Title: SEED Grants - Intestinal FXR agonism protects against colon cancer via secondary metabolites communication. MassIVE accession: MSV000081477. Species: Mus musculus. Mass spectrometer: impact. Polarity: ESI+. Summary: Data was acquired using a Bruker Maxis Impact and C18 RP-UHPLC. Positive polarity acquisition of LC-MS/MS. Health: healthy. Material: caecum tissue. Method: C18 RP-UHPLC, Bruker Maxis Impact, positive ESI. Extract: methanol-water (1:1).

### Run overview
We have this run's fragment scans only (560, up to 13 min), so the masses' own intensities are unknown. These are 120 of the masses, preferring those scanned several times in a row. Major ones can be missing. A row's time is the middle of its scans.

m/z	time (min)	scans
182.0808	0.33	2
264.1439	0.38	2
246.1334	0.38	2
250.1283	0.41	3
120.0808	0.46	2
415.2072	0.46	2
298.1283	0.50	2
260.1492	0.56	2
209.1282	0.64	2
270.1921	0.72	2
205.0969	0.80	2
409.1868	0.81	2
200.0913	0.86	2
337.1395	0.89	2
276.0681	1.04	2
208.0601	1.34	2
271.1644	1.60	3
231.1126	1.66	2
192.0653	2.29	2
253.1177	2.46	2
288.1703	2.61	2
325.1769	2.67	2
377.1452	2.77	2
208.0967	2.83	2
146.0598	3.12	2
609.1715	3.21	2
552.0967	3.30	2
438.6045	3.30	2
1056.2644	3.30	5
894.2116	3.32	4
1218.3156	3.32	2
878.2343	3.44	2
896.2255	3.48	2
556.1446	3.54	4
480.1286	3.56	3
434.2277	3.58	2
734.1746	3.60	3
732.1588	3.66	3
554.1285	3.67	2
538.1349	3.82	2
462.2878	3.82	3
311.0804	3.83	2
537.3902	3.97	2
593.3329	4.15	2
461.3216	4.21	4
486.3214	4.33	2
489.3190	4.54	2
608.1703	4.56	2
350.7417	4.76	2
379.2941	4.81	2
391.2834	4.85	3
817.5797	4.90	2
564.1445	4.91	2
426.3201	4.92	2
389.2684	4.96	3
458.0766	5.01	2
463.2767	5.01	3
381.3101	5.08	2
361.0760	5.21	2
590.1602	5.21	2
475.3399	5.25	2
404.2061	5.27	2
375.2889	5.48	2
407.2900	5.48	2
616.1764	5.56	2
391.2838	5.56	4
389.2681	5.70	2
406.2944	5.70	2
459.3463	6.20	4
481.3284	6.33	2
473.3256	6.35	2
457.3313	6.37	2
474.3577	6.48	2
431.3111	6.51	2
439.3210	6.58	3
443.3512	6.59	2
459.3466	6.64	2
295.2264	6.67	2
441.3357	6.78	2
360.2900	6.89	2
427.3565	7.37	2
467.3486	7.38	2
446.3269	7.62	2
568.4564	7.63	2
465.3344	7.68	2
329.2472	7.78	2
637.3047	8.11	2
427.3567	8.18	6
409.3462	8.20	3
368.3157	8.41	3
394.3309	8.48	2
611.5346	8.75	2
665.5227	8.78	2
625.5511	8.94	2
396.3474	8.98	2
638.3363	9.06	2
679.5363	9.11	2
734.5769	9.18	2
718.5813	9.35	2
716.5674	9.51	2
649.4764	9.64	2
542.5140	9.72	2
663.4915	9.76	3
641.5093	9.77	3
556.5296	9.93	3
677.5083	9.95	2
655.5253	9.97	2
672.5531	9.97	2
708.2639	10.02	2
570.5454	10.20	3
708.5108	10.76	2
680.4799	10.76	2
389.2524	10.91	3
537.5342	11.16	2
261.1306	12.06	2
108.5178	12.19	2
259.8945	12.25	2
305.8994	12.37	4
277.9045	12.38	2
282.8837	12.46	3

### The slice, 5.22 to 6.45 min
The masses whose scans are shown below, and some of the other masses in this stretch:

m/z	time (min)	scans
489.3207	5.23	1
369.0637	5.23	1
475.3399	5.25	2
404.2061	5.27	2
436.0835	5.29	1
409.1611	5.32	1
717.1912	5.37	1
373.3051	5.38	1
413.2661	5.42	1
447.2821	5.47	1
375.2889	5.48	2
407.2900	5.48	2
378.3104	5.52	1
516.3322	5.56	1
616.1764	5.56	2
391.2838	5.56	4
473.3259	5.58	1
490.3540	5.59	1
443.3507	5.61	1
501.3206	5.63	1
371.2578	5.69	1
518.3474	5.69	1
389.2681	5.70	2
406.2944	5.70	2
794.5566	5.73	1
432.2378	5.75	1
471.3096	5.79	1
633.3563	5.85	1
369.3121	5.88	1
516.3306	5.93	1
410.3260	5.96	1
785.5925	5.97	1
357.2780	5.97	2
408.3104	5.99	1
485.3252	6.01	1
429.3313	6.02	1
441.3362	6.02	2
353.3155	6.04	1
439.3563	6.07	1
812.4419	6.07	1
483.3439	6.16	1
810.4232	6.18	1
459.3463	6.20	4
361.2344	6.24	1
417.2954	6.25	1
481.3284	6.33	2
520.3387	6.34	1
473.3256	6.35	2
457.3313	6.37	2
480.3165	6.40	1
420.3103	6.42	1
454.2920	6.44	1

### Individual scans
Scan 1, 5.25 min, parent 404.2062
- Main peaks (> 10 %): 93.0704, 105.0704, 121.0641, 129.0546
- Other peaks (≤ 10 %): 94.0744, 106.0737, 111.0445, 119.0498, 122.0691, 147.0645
Likely formula C22H26O6 ([M+NH4]+, ion C22H30NO6+). Estimated probability 0.95.
Assigned peaks:
  147.0645 C6H11O4+
  129.0546 C6H9O3+
  121.0641 C8H9O+
  119.0498 C8H7O+
  111.0445 C6H7O2+
  105.0704 C8H9+
  93.0704 C7H9+
Candidates for C22H26O6 [M+NH4]+, with the chance of each:
  Cc1ccc(C2OC3COC(c4ccc(C)cc4)OC3C(C(O)CO)O2)cc1, p=0.47
  Cc1ccc(C2OCC(C(O)C(O)C3COC(c4ccc(C)cc4)O3)O2)cc1, p=0.09
  Cc1ccccc1C1OC2COC(c3ccccc3C)OC2C(C(O)CO)O1, p=0.04
  Cc1ccc(C2OCC(C3OC(c4ccc(C)cc4)OC3C(O)CO)O2)cc1, p=0.03
  other, p=0.37

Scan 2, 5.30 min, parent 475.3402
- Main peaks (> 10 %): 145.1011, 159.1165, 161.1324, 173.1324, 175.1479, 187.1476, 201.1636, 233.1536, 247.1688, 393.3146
Level 3: related to the [M+H]+ ion of ilexgeninA, CC1CCC2(C(=O)O)CCC3(C)C(=CCC4C5(C)CCC(O)C(C)(C(=O)O)C5CCC43C)C2C1(C)O, with -CO (-27.9949 Da). (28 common, 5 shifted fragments) Formula C29H46O5, [M+H]+. Treat the relationship as a lead only.
Assigned peaks:
  393.3146 C28H41O+
  247.1688 C16H23O2+
  201.1636 C15H21+
  187.1476 C14H19+
  175.1479 C13H19+
  173.1324 C13H17+
  161.1324 C12H17+
  159.1165 C12H15+
  145.1011 C11H13+

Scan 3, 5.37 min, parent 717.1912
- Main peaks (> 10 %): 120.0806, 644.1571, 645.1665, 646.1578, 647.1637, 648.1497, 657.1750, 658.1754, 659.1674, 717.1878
Small ions: 120.0806 C8H10N+.

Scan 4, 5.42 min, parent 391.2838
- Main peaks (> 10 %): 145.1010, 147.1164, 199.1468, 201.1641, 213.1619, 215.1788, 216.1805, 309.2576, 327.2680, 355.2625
C24H38O4, seen as [M+H]+. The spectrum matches 12-Ketolithocholic acid, CC(CCC(=O)O)C1CCC2C3CCC4CC(O)CCC4(C)C3CC(=O)C12C (MSI level 2). Compound class: Lipids and lipid-like molecules / Steroids and steroid derivatives.
Assigned peaks:
  355.2625 C24H35O2+ loss of 2 H2O
  327.2680 C23H35O+ loss of CH2O2 + H2O
  309.2576 C23H33+
  215.1788 C16H23+
  201.1641 C15H21+
  147.1164 C11H15+
  145.1010 C11H13+

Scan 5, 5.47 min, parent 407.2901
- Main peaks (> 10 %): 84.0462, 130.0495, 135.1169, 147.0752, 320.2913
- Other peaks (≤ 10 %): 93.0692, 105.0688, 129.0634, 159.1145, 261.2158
Likely formula C23H38N2O4 ([M+H]+, ion C23H39N2O4+). Estimated probability 0.90. Class: Carboxylic acids and derivatives. This scan alone may not settle the call.
Assigned peaks:
  135.1169 C10H15+
  130.0495 C5H8NO3+
  93.0692 C7H9+

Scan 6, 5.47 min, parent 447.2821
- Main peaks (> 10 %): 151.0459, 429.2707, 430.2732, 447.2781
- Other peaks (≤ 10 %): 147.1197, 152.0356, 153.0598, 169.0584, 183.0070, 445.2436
Tentative composition C23H40N2NaO5+. Estimated probability 0.56.
Assigned peaks:
  447.2781 C23H40N2NaO5+ precursor
  429.2707 C23H38N2NaO4+ loss of H2O
  169.0584 C5H10N2NaO3+

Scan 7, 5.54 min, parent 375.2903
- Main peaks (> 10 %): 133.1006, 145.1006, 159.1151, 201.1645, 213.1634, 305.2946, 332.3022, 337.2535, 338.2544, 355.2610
Tentative composition C24H39O3+.

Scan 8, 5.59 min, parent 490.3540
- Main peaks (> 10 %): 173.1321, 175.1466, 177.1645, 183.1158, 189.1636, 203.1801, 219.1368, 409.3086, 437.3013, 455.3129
Likely formula C29H44O5 ([M+NH4]+, ion C29H48NO5+). Estimated probability 0.92.
Assigned peaks:
  409.3086 C28H41O2+
  219.1368 C14H19O2+
  203.1801 C15H23+
  189.1636 C14H21+
  183.1158 C14H15+
  177.1645 C13H21+
  173.1321 C13H17+

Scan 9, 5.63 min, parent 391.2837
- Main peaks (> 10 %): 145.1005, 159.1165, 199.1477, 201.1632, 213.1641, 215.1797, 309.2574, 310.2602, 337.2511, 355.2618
[M+H]+ of 12-Ketolithocholic acid (C24H38O4); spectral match. C1C(=O)C2(C)C(C(C)CCC(=O)O)CCC2C2CCC3CC(O)CCC3(C)C12. Class: Steroids and steroid derivatives.
Assigned peaks:
  355.2618 C24H35O2+ loss of 2 H2O
  337.2511 C24H33O+ loss of 3 H2O
  309.2574 C23H33+
  215.1797 C16H23+
  213.1641 C16H21+
  201.1632 C15H21+
  199.1477 C15H19+
  159.1165 C12H15+
  145.1005 C11H13+

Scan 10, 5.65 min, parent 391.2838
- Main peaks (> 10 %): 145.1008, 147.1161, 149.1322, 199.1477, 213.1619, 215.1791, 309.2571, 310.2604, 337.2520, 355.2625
Neutral formula C24H38O4 ([M+H]+); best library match 12-Ketolithocholic acid, SMILES CC(CCC(=O)O)C1CCC2C3CCC4CC(O)CCC4(C)C3CC(=O)C12C. (Lipids and lipid-like molecules / Steroids and steroid derivatives).
Assigned peaks:
  355.2625 C24H35O2+ loss of 2 H2O
  337.2520 C24H33O+ loss of 3 H2O
  309.2571 C23H33+
  215.1791 C16H23+
  199.1477 C15H19+
  149.1322 C11H17+
  147.1161 C11H15+
  145.1008 C11H13+

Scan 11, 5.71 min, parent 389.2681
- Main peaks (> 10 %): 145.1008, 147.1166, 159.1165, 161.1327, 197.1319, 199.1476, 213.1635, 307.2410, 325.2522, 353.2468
The ion is C24H37O4+. Estimated probability 1.00. Class: Steroids and steroid derivatives.
Assigned peaks:
  353.2468 C24H33O2+ loss of 2 H2O
  325.2522 C23H33O+ loss of CH2O2 + H2O
  307.2410 C23H31+
  213.1635 C16H21+
  199.1476 C15H19+
  197.1319 C15H17+
  161.1327 C12H17+
  159.1165 C12H15+
  147.1166 C11H15+
  145.1008 C11H13+

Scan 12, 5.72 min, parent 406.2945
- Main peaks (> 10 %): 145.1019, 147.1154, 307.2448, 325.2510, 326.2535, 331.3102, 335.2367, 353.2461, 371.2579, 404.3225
Tentative composition C24H40NO4+. This scan alone may not settle the call. Estimated probability 0.83.
Assigned peaks:
  371.2579 C24H35O3+ loss of H2O + NH3
  353.2461 C24H33O2+ loss of 2 H2O + NH3
  335.2367 C24H31O+
  325.2510 C23H33O+
  145.1019 C11H13+
Candidates for C24H36O4 [M+NH4]+, with the chance of each:
  3,12-Diketocholanic acid, CC(CCC(=O)O)C1CCC2C3CCC4CC(=O)CCC4(C)C3CC(=O)C12C, p=0.34
  3,7-Diketocholanic acid, CC(CCC(=O)O)C1CCC2C3C(=O)CC4CC(=O)CCC4(C)C3CCC12C, p=0.06
  other, p=0.60

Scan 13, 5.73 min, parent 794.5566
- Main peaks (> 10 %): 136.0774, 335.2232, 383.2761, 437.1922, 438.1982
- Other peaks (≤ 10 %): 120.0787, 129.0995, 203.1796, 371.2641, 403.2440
The ion is C48H76NO8+. Another ion of the same compound would help confirm this.

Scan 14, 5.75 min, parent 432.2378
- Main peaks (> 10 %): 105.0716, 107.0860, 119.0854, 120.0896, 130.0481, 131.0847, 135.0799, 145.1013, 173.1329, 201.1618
The ion is C24H34NO6+. Estimated probability 0.98.
Assigned peaks:
  173.1329 C13H17+
  145.1013 C11H13+
  135.0799 C9H11O+
  131.0847 C10H11+
  119.0854 C9H11+
  107.0860 C8H11+

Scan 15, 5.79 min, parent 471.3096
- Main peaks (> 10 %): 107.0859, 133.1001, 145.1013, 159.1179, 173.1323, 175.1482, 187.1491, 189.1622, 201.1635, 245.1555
Likely formula C29H42O5 ([M+H]+, ion C29H43O5+). Estimated probability 0.81.
Assigned peaks:
  201.1635 C15H21+
  175.1482 C13H19+
  173.1323 C13H17+
  145.1013 C11H13+
  133.1001 C10H13+
  107.0859 C8H11+

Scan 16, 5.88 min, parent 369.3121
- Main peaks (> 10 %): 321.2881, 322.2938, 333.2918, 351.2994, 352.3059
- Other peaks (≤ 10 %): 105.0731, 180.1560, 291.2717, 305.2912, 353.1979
Tentative composition C21H41N2O3+. This scan alone may not settle the call.

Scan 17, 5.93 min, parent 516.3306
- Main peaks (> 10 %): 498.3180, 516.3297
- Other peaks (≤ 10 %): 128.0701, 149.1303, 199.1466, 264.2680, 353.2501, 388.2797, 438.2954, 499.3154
Unassigned.

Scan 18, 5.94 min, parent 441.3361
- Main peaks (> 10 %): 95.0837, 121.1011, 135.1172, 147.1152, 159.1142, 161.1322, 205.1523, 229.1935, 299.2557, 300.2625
Tentative composition C29H45O3+.

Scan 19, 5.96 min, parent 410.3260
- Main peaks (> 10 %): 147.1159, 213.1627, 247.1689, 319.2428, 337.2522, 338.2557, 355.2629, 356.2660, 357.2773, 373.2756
The ion is C24H44NO4+. This scan alone may not settle the call. Some main peaks are unassigned, so the spectrum may be mixed.

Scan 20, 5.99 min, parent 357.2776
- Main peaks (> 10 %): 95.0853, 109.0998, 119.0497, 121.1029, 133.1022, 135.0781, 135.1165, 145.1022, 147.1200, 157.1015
The ion is C24H37O2+. Possibly formed in the source.

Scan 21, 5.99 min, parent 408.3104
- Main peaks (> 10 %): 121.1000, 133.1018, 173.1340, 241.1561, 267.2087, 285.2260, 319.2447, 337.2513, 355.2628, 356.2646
The ion is C24H42NO4+. This scan alone may not settle the call.

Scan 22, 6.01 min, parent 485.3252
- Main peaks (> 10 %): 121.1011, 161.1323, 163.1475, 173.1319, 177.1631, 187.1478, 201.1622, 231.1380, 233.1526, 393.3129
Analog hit: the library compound | C=C(C)C1CCC2(C(=O)O)CCC3(C)C(CCC4C5(C)CCC(=O)C(C)(C)C5C(O)CC43C)C12 | [M+H]+ | delta +13.9793 | +O -H2. 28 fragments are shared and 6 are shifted. Ion C30H45O5+, neutral C30H44O5. Treat the relationship as a lead only.
Assigned peaks:
  233.1526 C15H21O2+
  231.1380 C15H19O2+
  187.1478 C14H19+
  177.1631 C13H21+
  173.1319 C13H17+
  163.1475 C12H19+
  161.1323 C12H17+
  121.1011 C9H13+

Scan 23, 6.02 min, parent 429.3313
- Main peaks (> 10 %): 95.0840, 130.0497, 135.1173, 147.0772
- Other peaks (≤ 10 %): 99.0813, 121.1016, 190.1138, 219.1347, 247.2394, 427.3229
The ion is C23H45N2O5+. Estimated probability 0.97.
Assigned peaks:
  219.1347 C9H19N2O4+
  147.0772 C5H11N2O3+
  135.1173 C10H15+
  130.0497 C5H8NO3+
  121.1016 C9H13+
  99.0813 C6H11O+

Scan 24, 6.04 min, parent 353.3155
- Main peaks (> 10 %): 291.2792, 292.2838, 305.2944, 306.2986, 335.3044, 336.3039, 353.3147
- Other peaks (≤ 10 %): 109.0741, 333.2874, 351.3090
The ion is C21H41N2O2+. Estimated probability 0.95.
Assigned peaks:
  335.3044 C21H39N2O+ loss of H2O
  305.2944 C20H37N2+ loss of CH4O2
  291.2792 C19H35N2+ loss of C2H6O2

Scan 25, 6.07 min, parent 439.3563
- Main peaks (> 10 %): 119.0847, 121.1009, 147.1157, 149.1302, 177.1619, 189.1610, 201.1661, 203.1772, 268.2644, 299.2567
Small ions: 121.1009 C9H13+, 119.0847 C9H11+.

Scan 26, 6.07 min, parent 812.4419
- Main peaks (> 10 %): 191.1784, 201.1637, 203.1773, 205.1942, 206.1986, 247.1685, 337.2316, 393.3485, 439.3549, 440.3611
Likely formula C41H62O15 ([M+NH4]+, ion C41H66NO15+). This scan alone may not settle the call. Estimated probability 0.79.
Assigned peaks:
  439.3549 C30H47O2+
  247.1685 C16H23O2+
  205.1942 C15H25+
  201.1637 C15H21+
  191.1784 C14H23+
Candidates for C41H62O15 [M+NH4]+, with the chance of each:
  Betavulgaroside IV, CC1(C)CCC2(C(=O)O)CCC3(C)C(=CCC4C5(C)CCC(OC6OC(C(=O)O)C(O)C(OC(OCC(=O)O)C(O)C(=O)O)C6O)C(C)(C)C5CCC43C)C2C1, p=0.12
  C=C1CCC2(C(=O)OC3OC(CO)C(O)C(O)C3O)CCC3(C)C(=CCC4C5(C)CCC(OC6OC(C(=O)O)C(O)C(O)C6O)C(C)(CO)C5CCC43C)C2C1, p=0.06
  CC1(C)C(OC2OC(C(=O)O)C(O)C(O)C2O)CCC2(C)C1CCC1(C)C2CC=C2C3CC4(CCC3(C(=O)OC3OC(CO)C(O)C(O)C3O)CCC21C)CO4 (in silico), p=0.03
  other, p=0.79

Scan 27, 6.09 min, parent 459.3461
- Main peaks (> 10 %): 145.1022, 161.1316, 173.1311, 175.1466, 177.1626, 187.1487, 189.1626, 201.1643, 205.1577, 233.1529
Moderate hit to Platanic acid, CC(=O)C1CCC2(C(=O)O)CCC3(C)C(CCC4C5(C)CCC(O)C(C)(C)C5CCC43C)C12; C29H46O4 as [M+H]+. The formula is firmer than the structure. (Lipids and lipid-like molecules > Steroids and steroid derivatives).
Assigned peaks:
  233.1529 C15H21O2+
  205.1577 C14H21O+
  201.1643 C15H21+
  187.1487 C14H19+
  161.1316 C12H17+

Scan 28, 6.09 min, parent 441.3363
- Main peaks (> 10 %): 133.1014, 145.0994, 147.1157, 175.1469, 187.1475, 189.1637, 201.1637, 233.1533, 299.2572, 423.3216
Small ions: 133.1014 C10H13+.

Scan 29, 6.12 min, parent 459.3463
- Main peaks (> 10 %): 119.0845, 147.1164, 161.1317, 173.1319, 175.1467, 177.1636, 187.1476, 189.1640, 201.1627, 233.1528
Likely formula C29H46O4 ([M+H]+, ion C29H47O4+). Estimated probability 0.97. Class: Prenol lipids.
Assigned peaks:
  233.1528 C15H21O2+
  201.1627 C15H21+
  189.1640 C14H21+
  187.1476 C14H19+
  177.1636 C13H21+
  173.1319 C13H17+
  161.1317 C12H17+
  147.1164 C11H15+
  119.0845 C9H11+

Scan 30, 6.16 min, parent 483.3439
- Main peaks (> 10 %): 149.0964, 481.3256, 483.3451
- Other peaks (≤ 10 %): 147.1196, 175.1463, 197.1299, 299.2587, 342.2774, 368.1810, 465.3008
Tentative composition C29H48NaO4+. This scan alone may not settle the call.

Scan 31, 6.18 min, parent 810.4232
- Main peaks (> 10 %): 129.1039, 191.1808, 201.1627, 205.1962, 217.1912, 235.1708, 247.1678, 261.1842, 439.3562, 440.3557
Tentative composition C41H64NO15+. This scan alone may not settle the call.

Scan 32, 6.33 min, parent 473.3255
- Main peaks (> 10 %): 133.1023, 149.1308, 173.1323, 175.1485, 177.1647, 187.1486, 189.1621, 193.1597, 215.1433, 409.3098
Tentative composition C29H45O5+. This scan alone may not settle the call.

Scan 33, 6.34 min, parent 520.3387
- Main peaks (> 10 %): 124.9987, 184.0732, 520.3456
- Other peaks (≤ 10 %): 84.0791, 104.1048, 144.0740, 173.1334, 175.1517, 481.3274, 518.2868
Likely the lipid LPC 18:2 (C26H50NO7P, [M+H]+). Estimated probability 0.76.
Assigned peaks:
  520.3456 C26H51NO7P+ precursor
  481.3274 C24H50O7P+ loss of C2HN
  184.0732 C5H15NO4P+

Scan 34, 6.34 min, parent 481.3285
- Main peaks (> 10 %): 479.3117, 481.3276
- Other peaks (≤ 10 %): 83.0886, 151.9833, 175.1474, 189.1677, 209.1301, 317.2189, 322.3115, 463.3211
The ion is C29H46NaO4+. Another ion of the same compound would help confirm this.

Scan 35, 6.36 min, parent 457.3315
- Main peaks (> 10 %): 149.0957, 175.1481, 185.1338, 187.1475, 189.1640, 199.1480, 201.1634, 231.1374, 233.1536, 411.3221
Likely formula C29H44O4 ([M+H]+, ion C29H45O4+). Estimated probability 0.84.
Assigned peaks:
  233.1536 C15H21O2+
  231.1374 C15H19O2+
  201.1634 C15H21+
  199.1480 C15H19+
  189.1640 C14H21+
  187.1475 C14H19+
  175.1481 C13H19+
  149.0957 C10H13O+
Candidates for C29H44O4 [M+H]+, with the chance of each:
  30-Norhederagenin, C=C1CCC2(C(=O)O)CCC3(C)C(=CCC4C5(C)CCC(O)C(C)(CO)C5CCC43C)C2C1, p=0.11
  CC(C)=CCCC1=C2C(CC3(C)C2CC(O)C2C4(C)CCC(O)C(C)C4CCC23C)OC1=O, p=0.04
  other, p=0.85

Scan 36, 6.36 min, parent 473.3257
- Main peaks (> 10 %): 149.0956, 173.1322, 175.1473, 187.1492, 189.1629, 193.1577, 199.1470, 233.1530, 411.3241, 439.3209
Tentative composition C29H45O5+. Estimated probability 0.58.
Assigned peaks:
  411.3241 C28H43O2+ loss of CH2O3
  233.1530 C15H21O2+
  199.1470 C15H19+
  193.1577 C13H21O+
  189.1629 C14H21+
  175.1473 C13H19+
  173.1322 C13H17+
  149.0956 C10H13O+

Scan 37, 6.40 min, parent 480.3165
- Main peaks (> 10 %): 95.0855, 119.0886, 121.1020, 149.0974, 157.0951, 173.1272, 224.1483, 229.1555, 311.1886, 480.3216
Small ions: 95.0855 C7H11+.

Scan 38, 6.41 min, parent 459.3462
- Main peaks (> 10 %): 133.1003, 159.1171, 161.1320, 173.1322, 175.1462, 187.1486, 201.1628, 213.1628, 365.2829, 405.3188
Likely formula C29H46O4 ([M+H]+, ion C29H47O4+). Estimated probability 0.86.
Assigned peaks:
  365.2829 C26H37O+
  213.1628 C16H21+
  201.1628 C15H21+
  187.1486 C14H19+
  173.1322 C13H17+
  161.1320 C12H17+
  159.1171 C12H15+
  133.1003 C10H13+

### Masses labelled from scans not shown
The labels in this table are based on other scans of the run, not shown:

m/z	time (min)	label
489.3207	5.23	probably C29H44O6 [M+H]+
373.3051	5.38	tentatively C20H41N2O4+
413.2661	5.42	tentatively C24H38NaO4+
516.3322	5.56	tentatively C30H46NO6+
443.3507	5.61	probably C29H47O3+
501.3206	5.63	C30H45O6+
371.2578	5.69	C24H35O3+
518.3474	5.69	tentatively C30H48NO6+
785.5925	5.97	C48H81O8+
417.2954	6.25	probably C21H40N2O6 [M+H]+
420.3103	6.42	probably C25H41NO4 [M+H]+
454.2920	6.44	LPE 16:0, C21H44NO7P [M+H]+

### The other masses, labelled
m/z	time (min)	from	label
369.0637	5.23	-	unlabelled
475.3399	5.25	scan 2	probably C29H46O5 [M+H]+
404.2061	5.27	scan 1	probably C22H26O6 [M+NH4]+
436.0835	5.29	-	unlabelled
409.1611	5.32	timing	probably [M+Na]+ of the molecule that gives 404.2061 (C22H26O6)
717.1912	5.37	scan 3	unlabelled
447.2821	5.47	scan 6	tentatively C23H40N2NaO5+
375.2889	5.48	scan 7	tentatively C24H39O3+
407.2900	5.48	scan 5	probably C23H38N2O4 [M+H]+
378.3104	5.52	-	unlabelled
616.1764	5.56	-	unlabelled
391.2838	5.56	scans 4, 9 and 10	putatively 12-Ketolithocholic acid, C24H38O4 [M+H]+
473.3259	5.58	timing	probably [M+H]+ of the molecule that gives 490.3540 (C29H44O5)
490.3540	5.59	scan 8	probably C29H44O5 [M+NH4]+
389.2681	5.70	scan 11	C24H37O4+
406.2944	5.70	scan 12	tentatively C24H40NO4+
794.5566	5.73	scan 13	probably C48H76NO8+
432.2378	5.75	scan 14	C24H34NO6+
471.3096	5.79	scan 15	probably C29H42O5 [M+H]+
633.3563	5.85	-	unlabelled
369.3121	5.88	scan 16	tentatively C21H41N2O3+
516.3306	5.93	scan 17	unlabelled
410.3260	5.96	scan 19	probably C24H44NO4+ (the spectrum may be mixed)
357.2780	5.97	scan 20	probably C24H37O2+
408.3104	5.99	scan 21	probably C24H42NO4+
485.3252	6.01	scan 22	probably C30H44O5 [M+H]+
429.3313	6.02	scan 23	C23H45N2O5+
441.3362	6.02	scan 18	tentatively C29H45O3+
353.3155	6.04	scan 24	C21H41N2O2+
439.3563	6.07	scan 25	unlabelled
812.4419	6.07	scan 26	probably C41H62O15 [M+NH4]+
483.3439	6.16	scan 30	tentatively C29H48NaO4+
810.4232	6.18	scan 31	tentatively C41H64NO15+
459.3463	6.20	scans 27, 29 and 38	tentatively Platanic acid or an isomer, C29H46O4 [M+H]+
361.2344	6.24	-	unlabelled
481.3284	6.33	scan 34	probably C29H46NaO4+
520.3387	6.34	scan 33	likely LPC 18:2, C26H50NO7P [M+H]+
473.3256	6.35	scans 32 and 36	tentatively C29H45O5+
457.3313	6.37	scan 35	probably C29H44O4 [M+H]+
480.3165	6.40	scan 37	unlabelled

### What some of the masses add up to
- At 5.27 min, 2 masses probably come from one molecule, C22H26O6: 404.2061 [M+NH4]+ and 409.1611 [M+Na]+.
- At 5.59 min, 2 masses probably come from one molecule, C29H44O5: 490.3540 [M+NH4]+ and 473.3259 [M+H]+.